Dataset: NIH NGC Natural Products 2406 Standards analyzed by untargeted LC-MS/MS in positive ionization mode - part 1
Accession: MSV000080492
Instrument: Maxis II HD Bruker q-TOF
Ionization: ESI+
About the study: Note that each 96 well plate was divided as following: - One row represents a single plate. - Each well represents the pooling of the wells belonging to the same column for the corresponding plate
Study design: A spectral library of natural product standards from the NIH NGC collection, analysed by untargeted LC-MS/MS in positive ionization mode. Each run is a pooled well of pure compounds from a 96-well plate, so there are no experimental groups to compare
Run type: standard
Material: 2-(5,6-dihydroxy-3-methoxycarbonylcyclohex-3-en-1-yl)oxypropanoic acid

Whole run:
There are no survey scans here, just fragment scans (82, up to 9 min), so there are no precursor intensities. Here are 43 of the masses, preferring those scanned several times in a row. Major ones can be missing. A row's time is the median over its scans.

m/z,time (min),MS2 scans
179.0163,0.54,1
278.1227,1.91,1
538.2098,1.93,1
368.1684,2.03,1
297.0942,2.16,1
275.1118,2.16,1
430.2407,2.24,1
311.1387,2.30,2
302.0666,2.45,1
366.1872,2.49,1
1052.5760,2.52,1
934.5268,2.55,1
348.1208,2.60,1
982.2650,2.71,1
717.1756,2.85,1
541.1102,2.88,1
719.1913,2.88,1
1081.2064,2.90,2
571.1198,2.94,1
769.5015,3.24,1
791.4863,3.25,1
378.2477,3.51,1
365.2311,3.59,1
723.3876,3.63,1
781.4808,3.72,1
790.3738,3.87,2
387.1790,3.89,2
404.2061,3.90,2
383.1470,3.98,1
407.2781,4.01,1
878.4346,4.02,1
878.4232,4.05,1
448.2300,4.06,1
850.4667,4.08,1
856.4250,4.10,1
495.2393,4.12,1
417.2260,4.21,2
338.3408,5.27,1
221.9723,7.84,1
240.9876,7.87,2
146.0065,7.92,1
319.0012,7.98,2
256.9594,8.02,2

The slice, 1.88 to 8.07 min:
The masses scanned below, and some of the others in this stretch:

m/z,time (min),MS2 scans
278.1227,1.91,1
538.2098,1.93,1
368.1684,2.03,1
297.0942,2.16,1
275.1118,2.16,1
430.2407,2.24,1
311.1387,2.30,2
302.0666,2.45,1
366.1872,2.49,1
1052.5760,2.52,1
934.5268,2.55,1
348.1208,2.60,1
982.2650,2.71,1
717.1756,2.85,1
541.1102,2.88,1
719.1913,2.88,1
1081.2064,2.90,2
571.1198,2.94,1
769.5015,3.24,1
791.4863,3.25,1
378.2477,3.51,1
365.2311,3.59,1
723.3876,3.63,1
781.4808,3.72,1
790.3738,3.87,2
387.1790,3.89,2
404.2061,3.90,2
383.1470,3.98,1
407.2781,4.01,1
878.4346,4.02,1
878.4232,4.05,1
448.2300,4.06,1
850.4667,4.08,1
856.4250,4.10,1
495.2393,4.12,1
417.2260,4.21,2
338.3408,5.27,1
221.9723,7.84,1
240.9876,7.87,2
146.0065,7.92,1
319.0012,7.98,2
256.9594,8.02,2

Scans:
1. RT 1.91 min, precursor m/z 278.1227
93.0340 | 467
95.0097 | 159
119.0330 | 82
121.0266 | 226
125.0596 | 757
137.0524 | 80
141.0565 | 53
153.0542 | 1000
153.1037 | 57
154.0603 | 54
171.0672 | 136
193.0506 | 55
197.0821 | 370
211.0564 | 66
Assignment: C11H16O7, seen as [M+NH4]+; assigned to COC(=O)C1=CC(O)C(O)C(OC(C)C(=O)O)C1. Likely class: Carboxylic acids and derivatives.
Annotated peaks: 93.0340: C6H5O+; 119.0330: C4H7O4+; 121.0266: C7H5O2+; 125.0596: C7H9O2+; 153.0542: C8H9O3+; 171.0672: C8H11O4+ (*C1CC(C(=O)OC)=CC(O)C1O); 193.0506: C10H9O4+; 197.0821: C10H13O4+
Candidates for C11H16O7 [M+NH4]+, with the chance of each: COC(=O)C1=CC(O)C(O)C(OC(C)C(=O)O)C1: 1.00; other: 0.00

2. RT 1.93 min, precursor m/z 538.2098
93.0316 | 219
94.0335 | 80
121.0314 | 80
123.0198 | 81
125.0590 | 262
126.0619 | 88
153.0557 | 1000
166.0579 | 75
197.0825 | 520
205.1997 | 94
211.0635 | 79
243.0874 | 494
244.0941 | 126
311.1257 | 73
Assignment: Elutes with scan 1, and together they fit one molecule, C11H16O7, as [M+NH4]+ there and [2M+NH4]+ here. [2M+NH4]+ of C11H16O7, probably COC(=O)C1=CC(O)C(O)C(OC(C)C(=O)O)C1. Another ion of the same compound would help confirm this.
Annotated peaks: 125.0590: C7H9O2+; 153.0557: C8H9O3+; 197.0825: C10H13O4+; 243.0874: C11H15O6+; 311.1257: C19H19O4+

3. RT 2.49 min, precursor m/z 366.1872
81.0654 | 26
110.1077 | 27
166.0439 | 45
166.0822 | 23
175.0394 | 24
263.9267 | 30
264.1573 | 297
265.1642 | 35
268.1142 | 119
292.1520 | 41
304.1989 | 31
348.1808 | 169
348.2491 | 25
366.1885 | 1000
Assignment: [M+Na]+ of C17H29NO6, probably CCC=C(C)C(O)C(C)C(=O)NCC(=O)C(C)C(O)C(C)C(=O)O. Likely class: Hydroxy acids and derivatives.
Annotated peaks: 166.0822: C7H13NNaO2+; 175.0394: C10H7O3+; 265.1642: C12H25O6+; 268.1142: C11H19NNaO5+ (loss of C6H10O); 348.1808: C17H27NNaO5+ (loss of H2O); 366.1885: precursor
Candidates for C17H29NO6 [M+Na]+, with the chance of each: CCC=C(C)C(O)C(C)C(=O)NCC(=O)C(C)C(O)C(C)C(=O)O: 0.77; other: 0.23

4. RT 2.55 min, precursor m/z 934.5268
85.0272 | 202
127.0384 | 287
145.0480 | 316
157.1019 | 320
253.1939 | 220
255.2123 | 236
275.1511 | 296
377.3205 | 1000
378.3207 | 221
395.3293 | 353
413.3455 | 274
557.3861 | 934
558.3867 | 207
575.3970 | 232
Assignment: Ion formula C46H80NO18+; adduct and structure open. Likely class: Steroids and steroid derivatives.
Annotated peaks: 85.0272: C4H5O2+; 127.0384: C6H7O3+; 145.0480: C6H9O4+; 157.1019: C12H13+; 253.1939: C19H25+; 255.2123: C19H27+; 275.1511: C13H23O6+; 377.3205: C28H41+; 378.3207: C20H44NO5+; 395.3293: C28H43O+; 413.3455: C28H45O2+; 575.3970: C34H55O7+

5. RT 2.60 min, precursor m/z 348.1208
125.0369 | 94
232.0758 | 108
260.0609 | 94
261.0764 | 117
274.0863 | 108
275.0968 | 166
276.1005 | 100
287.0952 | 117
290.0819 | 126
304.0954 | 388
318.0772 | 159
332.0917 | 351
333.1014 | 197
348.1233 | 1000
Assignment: [M]+ of C21H18NO4; best candidate, uncertain: Nitidine, COc1cc2c[n+](C)c3c4cc5c(cc4ccc3c2cc1OC)OCO5.
Annotated peaks: 232.0758: C16H10NO+; 274.0863: C18H12NO2+ (loss of C3H6O2); 276.1005: C18H14NO2+ (loss of C3H4O2); 290.0819: C18H12NO3+ (loss of C3H6O); 304.0954: C19H14NO3+ (loss of C2H4O); 318.0772: C19H12NO4+ (loss of C2H6); 332.0917: C20H14NO4+ (loss of CH4); 348.1233: precursor
Candidates for C21H18NO4 [M]+, with the chance of each: Nitidine, COc1cc2c[n+](C)c3c4cc5c(cc4ccc3c2cc1OC)OCO5: 0.69; Chelerythrine, COc1ccc2c(c[n+](C)c3c4cc5c(cc4ccc23)OCO5)c1OC: 0.13; COc1cc2ccc3c4cc5c(cc4c[n+](C)c3c2cc1OC)OCO5: 0.07; other: 0.11

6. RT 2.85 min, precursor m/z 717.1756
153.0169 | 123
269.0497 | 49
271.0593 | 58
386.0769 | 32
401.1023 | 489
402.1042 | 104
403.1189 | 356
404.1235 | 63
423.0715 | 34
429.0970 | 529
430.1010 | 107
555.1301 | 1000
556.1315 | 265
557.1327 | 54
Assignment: C37H33O15+; most likely C37H32O15 as [M+H]+. No structure assigned. Likely class: Flavonoids.
Annotated peaks: 153.0169: C7H5O4+; 269.0497: C8H13O10+; 271.0593: C15H11O5+; 401.1023: C24H17O6+; 429.0970: C25H17O7+; 555.1301: C31H23O10+

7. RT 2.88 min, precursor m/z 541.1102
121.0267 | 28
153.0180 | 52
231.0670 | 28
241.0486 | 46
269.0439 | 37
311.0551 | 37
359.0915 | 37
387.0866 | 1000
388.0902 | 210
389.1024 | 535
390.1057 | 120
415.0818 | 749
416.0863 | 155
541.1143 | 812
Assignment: [M+H]+ of C30H20O10: Volkensiflavone, O=C1c2c(O)cc(O)cc2OC(c2ccc(O)cc2)C1c1c(O)cc(O)c2c(=O)cc(-c3ccc(O)cc3)oc12, or an isomer much like it. Likely class: Flavonoids.
Annotated peaks: 153.0180: C7H5O4+; 241.0486: C14H9O4+; 387.0866: C23H15O6+; 389.1024: C23H17O6+; 415.0818: C24H15O7+; 541.1143: precursor
Candidates for C30H20O10 [M+H]+, with the chance of each: Volkensiflavone, O=C1c2c(O)cc(O)cc2OC(c2ccc(O)cc2)C1c1c(O)cc(O)c2c(=O)cc(-c3ccc(O)cc3)oc12: 0.27; O=C1c2c(O)cc(O)cc2OC(c2ccc(O)cc2)C1c1c(-c2ccc(O)cc2)oc2cc(O)cc(O)c2c1=O: 0.05; other: 0.68

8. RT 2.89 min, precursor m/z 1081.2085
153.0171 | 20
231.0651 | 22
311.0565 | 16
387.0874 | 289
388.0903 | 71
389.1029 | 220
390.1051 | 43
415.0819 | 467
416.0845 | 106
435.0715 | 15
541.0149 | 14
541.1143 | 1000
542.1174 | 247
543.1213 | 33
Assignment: Appears at about the same time as scan 7, and the two masses fit one molecule, C30H20O10, as [M+H]+ there and [2M+H]+ here. So this ion is probably C60H41O20+.

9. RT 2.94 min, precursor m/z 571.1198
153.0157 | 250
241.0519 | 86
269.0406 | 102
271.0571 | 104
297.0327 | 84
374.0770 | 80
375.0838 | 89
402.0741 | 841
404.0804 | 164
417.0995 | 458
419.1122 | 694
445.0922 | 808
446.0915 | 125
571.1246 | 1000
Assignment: Tentative composition C31H23O11+.
Annotated peaks: 241.0519: C14H9O4+; 417.0995: C24H17O7+; 419.1122: C24H19O7+; 445.0922: C25H17O8+; 571.1246: precursor
Candidates for C31H22O11 [M+H]+, with the chance of each: COc1cc(O)c(C2C(=O)c3c(O)cc(O)cc3OC2c2ccc(O)c(O)c2)c2oc(-c3ccc(O)cc3)cc(=O)c12: 0.23; COc1ccc(-c2cc(=O)c3c(O)cc(O)c(C4C(=O)c5c(O)cc(O)cc5OC4c4ccc(O)cc4)c3o2)cc1O: 0.14; COc1cc(-c2cc(=O)c3c(O)cc(O)c(C4C(=O)c5c(O)cc(O)cc5OC4c4ccc(O)cc4)c3o2)ccc1O: 0.14; other: 0.49

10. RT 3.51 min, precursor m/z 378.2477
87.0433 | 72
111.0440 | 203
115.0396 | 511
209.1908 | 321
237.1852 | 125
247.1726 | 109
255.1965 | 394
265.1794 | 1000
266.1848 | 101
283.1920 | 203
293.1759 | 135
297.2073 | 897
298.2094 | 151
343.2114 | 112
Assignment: Likely CCCCCCCCCCC(C(=O)O)C(O)(CCC(=O)OC)C(=O)O or a close isomer (C18H32O7, [M+NH4]+). Likely class: Carboxylic acids and derivatives.
Annotated peaks: 87.0433: C4H7O2+; 111.0440: C6H7O2+; 115.0396: C5H7O3+; 209.1908: C14H25O+; 237.1852: C15H25O2+; 255.1965: C15H27O3+; 265.1794: C16H25O3+; 283.1920: C16H27O4+; 293.1759: C17H25O4+; 297.2073: C17H29O4+; 343.2114: C18H31O6+ (loss of H2O + NH3)

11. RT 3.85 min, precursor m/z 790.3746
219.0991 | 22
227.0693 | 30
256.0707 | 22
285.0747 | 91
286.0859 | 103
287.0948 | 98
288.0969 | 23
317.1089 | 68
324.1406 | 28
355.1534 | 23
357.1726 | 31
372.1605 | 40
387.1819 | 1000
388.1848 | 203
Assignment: Tentative composition C44H56NO12+. Another ion of the same compound would help confirm this.
Annotated peaks: 285.0747: C16H13O5+; 286.0859: C19H12NO2+; 317.1089: C10H21O11+; 372.1605: C24H22NO3+

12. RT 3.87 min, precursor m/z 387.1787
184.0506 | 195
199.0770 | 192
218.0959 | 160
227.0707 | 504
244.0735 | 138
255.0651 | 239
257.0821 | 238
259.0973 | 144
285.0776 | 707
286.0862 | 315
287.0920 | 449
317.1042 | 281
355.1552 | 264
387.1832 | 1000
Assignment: C22H27O6+; most likely C22H26O6 as [M+H]+. No structure assigned. Likely class: Tannins.
Annotated peaks: 199.0770: C13H11O2+; 227.0707: C14H11O3+; 255.0651: C15H11O4+; 257.0821: C15H13O4+; 259.0973: C15H15O4+; 285.0776: C16H13O5+; 287.0920: C16H15O5+; 317.1042: C17H17O6+ (loss of C5H10); 355.1552: C21H23O5+ (loss of CH4O); 387.1832: precursor
Candidates for C22H26O6 [M+H]+, with the chance of each: Gomisin L2, COc1c(O)cc2c(c1OC)-c1c(cc3c(c1OC)OCO3)CC(C)C(C)C2: 0.18; (+)Gomisin-M2, COc1cc2c(c(OC)c1OC)-c1c(cc3c(c1O)OCO3)CC(C)C(C)C2: 0.10; Schisanhenol B, COc1cc2c(c(O)c1OC)-c1c(cc3c(c1OC)OCO3)CC(C)C(C)C2: 0.08; other: 0.64

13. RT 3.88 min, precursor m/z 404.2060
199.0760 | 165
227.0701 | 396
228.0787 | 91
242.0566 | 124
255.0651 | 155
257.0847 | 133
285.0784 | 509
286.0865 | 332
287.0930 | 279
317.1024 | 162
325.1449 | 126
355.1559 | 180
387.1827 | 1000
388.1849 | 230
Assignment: Elutes with scan 12, and together they fit one molecule, C22H26O6, as [M+H]+ there and [M+NH4]+ here. That would make the ion C22H30NO6+.
Annotated peaks: 199.0760: C13H11O2+; 227.0701: C14H11O3+; 287.0930: C16H15O5+; 317.1024: C17H17O6+ (loss of C5H13N); 325.1449: C20H21O4+; 355.1559: C21H23O5+; 387.1827: C22H27O6+ (loss of NH3)

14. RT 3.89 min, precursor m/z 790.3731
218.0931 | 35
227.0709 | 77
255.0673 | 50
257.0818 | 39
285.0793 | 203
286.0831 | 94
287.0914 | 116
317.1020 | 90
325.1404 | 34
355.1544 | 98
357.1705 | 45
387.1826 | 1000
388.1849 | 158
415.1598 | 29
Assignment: Comes out with scan 12, and together they fit one molecule, C22H26O6, as [M+H]+ there and [2M+NH4]+ here. The ion is then C44H56NO12+.
Annotated peaks: 227.0709: C14H11O3+; 255.0673: C15H11O4+; 285.0793: C9H17O10+; 287.0914: C16H15O5+; 317.1020: C17H17O6+; 355.1544: C21H23O5+; 357.1705: C21H25O5+

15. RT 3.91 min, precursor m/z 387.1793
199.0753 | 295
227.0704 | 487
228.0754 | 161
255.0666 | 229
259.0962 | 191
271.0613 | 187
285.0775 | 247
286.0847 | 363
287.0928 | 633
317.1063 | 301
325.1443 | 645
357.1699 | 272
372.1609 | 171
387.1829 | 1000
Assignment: C22H27O6+; most likely C22H26O6 as [M+H]+. No structure assigned. Likely class: Tannins.
Annotated peaks: 199.0753: C13H11O2+; 227.0704: C14H11O3+; 255.0666: C15H11O4+; 259.0962: C15H15O4+; 271.0613: C15H11O5+; 285.0775: C16H13O5+; 287.0928: C16H15O5+; 325.1443: C20H21O4+ (loss of C2H6O2); 357.1699: C21H25O5+ (loss of CH2O); 387.1829: precursor
Candidates for C22H26O6 [M+H]+, with the chance of each: Gomisin L2, COc1c(O)cc2c(c1OC)-c1c(cc3c(c1OC)OCO3)CC(C)C(C)C2: 0.18; (+)Gomisin-M2, COc1cc2c(c(OC)c1OC)-c1c(cc3c(c1O)OCO3)CC(C)C(C)C2: 0.10; Schisanhenol B, COc1cc2c(c(O)c1OC)-c1c(cc3c(c1OC)OCO3)CC(C)C(C)C2: 0.08; other: 0.64

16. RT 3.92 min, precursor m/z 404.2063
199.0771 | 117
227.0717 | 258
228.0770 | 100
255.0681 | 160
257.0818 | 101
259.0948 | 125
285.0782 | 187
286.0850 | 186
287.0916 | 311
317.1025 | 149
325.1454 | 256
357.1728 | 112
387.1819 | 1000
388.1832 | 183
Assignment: Comes out with scan 12, and the two masses fit one molecule, C22H26O6, as [M+H]+ there and [M+NH4]+ here. So this ion is probably C22H30NO6+.
Annotated peaks: 199.0771: C13H11O2+; 227.0717: C14H11O3+; 257.0818: C15H13O4+; 259.0948: C15H15O4+; 287.0916: C16H15O5+; 317.1025: C17H17O6+ (loss of C5H13N); 325.1454: C20H21O4+; 357.1728: C21H25O5+ (loss of CH5NO); 387.1819: C22H27O6+ (loss of NH3)

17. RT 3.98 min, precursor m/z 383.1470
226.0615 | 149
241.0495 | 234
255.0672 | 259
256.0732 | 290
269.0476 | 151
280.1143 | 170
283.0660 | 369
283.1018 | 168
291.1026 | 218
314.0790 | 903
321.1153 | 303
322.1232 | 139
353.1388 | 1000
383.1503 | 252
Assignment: Ion formula C22H23O6+; adduct and structure open. Likely class: Tannins.
Annotated peaks: 241.0495: C14H9O4+; 255.0672: C15H11O4+; 269.0476: C15H9O5+; 291.1026: C19H15O3+ (loss of C3H8O3); 321.1153: C20H17O4+ (loss of C2H6O2); 353.1388: C21H21O5+ (loss of CH2O); 383.1503: precursor
Candidates for C22H24O7 [M+H-H2O]+, with the chance of each: Gomisin R, COc1c2c(cc3c1-c1c(cc4c(c1OC)OCO4)C(O)C(C)C(C)C3)OCO2: 0.14; other: 0.86

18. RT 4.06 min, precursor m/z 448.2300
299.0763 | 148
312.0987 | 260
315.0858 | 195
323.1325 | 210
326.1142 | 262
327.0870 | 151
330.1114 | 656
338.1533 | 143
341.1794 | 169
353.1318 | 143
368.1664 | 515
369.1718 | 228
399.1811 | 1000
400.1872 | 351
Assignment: Tentative composition C24H34NO7+.
Annotated peaks: 368.1664: C18H26NO7+ (loss of C6H8); 399.1811: C23H27O6+

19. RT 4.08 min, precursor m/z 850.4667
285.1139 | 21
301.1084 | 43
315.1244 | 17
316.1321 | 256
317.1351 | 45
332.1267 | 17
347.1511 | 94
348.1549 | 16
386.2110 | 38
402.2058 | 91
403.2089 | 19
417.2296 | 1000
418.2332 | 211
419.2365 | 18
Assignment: [2M+NH4]+ of C24H32O6; a weak lead is schisandrin A, COc1cc2c(c(OC)c1OC)-c1c(cc(OC)c(OC)c1OC)CC(C)C(C)C2 or something close to it. Another ion of the same compound would help confirm this.
Annotated peaks: 301.1084: C17H17O5+; 316.1321: C21H18NO2+; 402.2058: C26H28NO3+

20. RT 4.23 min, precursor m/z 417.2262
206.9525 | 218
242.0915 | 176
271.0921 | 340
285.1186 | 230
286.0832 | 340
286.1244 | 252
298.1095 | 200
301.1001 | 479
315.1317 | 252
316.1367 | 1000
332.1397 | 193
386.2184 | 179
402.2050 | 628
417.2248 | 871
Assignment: Tentative composition C24H33O6+. Some main peaks are unassigned, so the spectrum may be mixed.

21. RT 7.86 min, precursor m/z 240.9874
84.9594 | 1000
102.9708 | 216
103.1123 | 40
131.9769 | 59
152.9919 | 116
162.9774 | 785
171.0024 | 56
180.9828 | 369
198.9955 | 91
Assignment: Likely inorganic or metal-containing ion.

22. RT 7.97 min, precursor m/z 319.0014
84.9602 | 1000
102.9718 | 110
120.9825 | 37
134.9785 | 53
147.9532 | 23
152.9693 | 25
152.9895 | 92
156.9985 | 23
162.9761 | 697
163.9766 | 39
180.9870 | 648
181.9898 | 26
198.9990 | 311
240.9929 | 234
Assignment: Likely inorganic or metal-containing ion.

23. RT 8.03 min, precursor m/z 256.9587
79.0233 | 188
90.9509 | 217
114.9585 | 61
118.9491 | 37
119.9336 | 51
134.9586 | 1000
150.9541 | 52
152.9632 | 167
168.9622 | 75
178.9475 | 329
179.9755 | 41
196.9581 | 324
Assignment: Likely inorganic or metal-containing ion.

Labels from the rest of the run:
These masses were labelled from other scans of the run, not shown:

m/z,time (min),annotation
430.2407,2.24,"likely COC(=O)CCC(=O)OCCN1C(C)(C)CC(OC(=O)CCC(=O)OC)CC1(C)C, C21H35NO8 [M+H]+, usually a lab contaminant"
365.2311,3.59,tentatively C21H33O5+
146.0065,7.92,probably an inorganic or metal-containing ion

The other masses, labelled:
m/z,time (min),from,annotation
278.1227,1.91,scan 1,"COC(=O)C1=CC(O)C(O)C(OC(C)C(=O)O)C1, C11H16O7 [M+NH4]+"
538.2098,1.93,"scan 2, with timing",probably [2M+NH4]+ of the molecule that gives 278.1227 (COC(=O)C1=CC(O)C(O)C(OC(C)C(=O)O)C1)
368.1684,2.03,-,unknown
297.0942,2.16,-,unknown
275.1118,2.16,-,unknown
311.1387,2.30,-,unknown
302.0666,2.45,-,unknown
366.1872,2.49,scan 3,"likely CCC=C(C)C(O)C(C)C(=O)NCC(=O)C(C)C(O)C(C)C(=O)O, C17H29NO6 [M+Na]+"
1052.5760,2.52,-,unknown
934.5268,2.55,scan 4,C46H80NO18+
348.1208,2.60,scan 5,"tentatively Nitidine, C21H18NO4 [M]+"
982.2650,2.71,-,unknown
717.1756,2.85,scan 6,probably C37H32O15 [M+H]+
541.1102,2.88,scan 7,"Volkensiflavone or an isomer, C30H20O10 [M+H]+"
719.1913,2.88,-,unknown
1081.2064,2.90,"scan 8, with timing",probably [2M+H]+ of the molecule that gives 541.1102 (Volkensiflavone or an isomer)
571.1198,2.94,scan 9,tentatively C31H23O11+
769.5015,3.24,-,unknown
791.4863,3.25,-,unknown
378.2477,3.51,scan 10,"likely CCCCCCCCCCC(C(=O)O)C(O)(CCC(=O)OC)C(=O)O or an isomer, C18H32O7 [M+NH4]+"
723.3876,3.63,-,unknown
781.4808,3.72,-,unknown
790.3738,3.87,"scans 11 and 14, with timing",probably [2M+NH4]+ of the molecule that gives 387.1790 (C22H26O6)
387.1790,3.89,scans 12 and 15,probably C22H26O6 [M+H]+
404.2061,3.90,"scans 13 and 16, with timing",probably [M+NH4]+ of the molecule that gives 387.1790 (C22H26O6)
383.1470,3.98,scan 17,C22H23O6+
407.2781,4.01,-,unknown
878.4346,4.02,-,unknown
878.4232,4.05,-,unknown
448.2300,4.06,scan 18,tentatively C24H34NO7+
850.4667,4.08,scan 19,"tentatively schisandrin A or an isomer, C24H32O6 [2M+NH4]+"
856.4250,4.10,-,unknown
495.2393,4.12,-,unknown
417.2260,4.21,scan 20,tentatively C24H33O6+ (the spectrum may be mixed)
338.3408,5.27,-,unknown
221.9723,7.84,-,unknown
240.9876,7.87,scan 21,probably an inorganic or metal-containing ion
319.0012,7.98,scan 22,probably an inorganic or metal-containing ion
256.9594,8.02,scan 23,probably an inorganic or metal-containing ion

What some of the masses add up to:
- At 1.91 min, 2 masses probably come from one molecule, COC(=O)C1=CC(O)C(O)C(OC(C)C(=O)O)C1 (C11H16O7): 278.1227 [M+NH4]+ and 538.2098 [2M+NH4]+.
- At 2.88 min, 2 masses probably come from one molecule, Volkensiflavone or an isomer (C30H20O10): 541.1102 [M+H]+ and 1081.2064 [2M+H]+.
- At 3.89 min, 3 masses probably come from one molecule, C22H26O6: 387.1790 [M+H]+, 404.2061 [M+NH4]+ and 790.3738 [2M+NH4]+.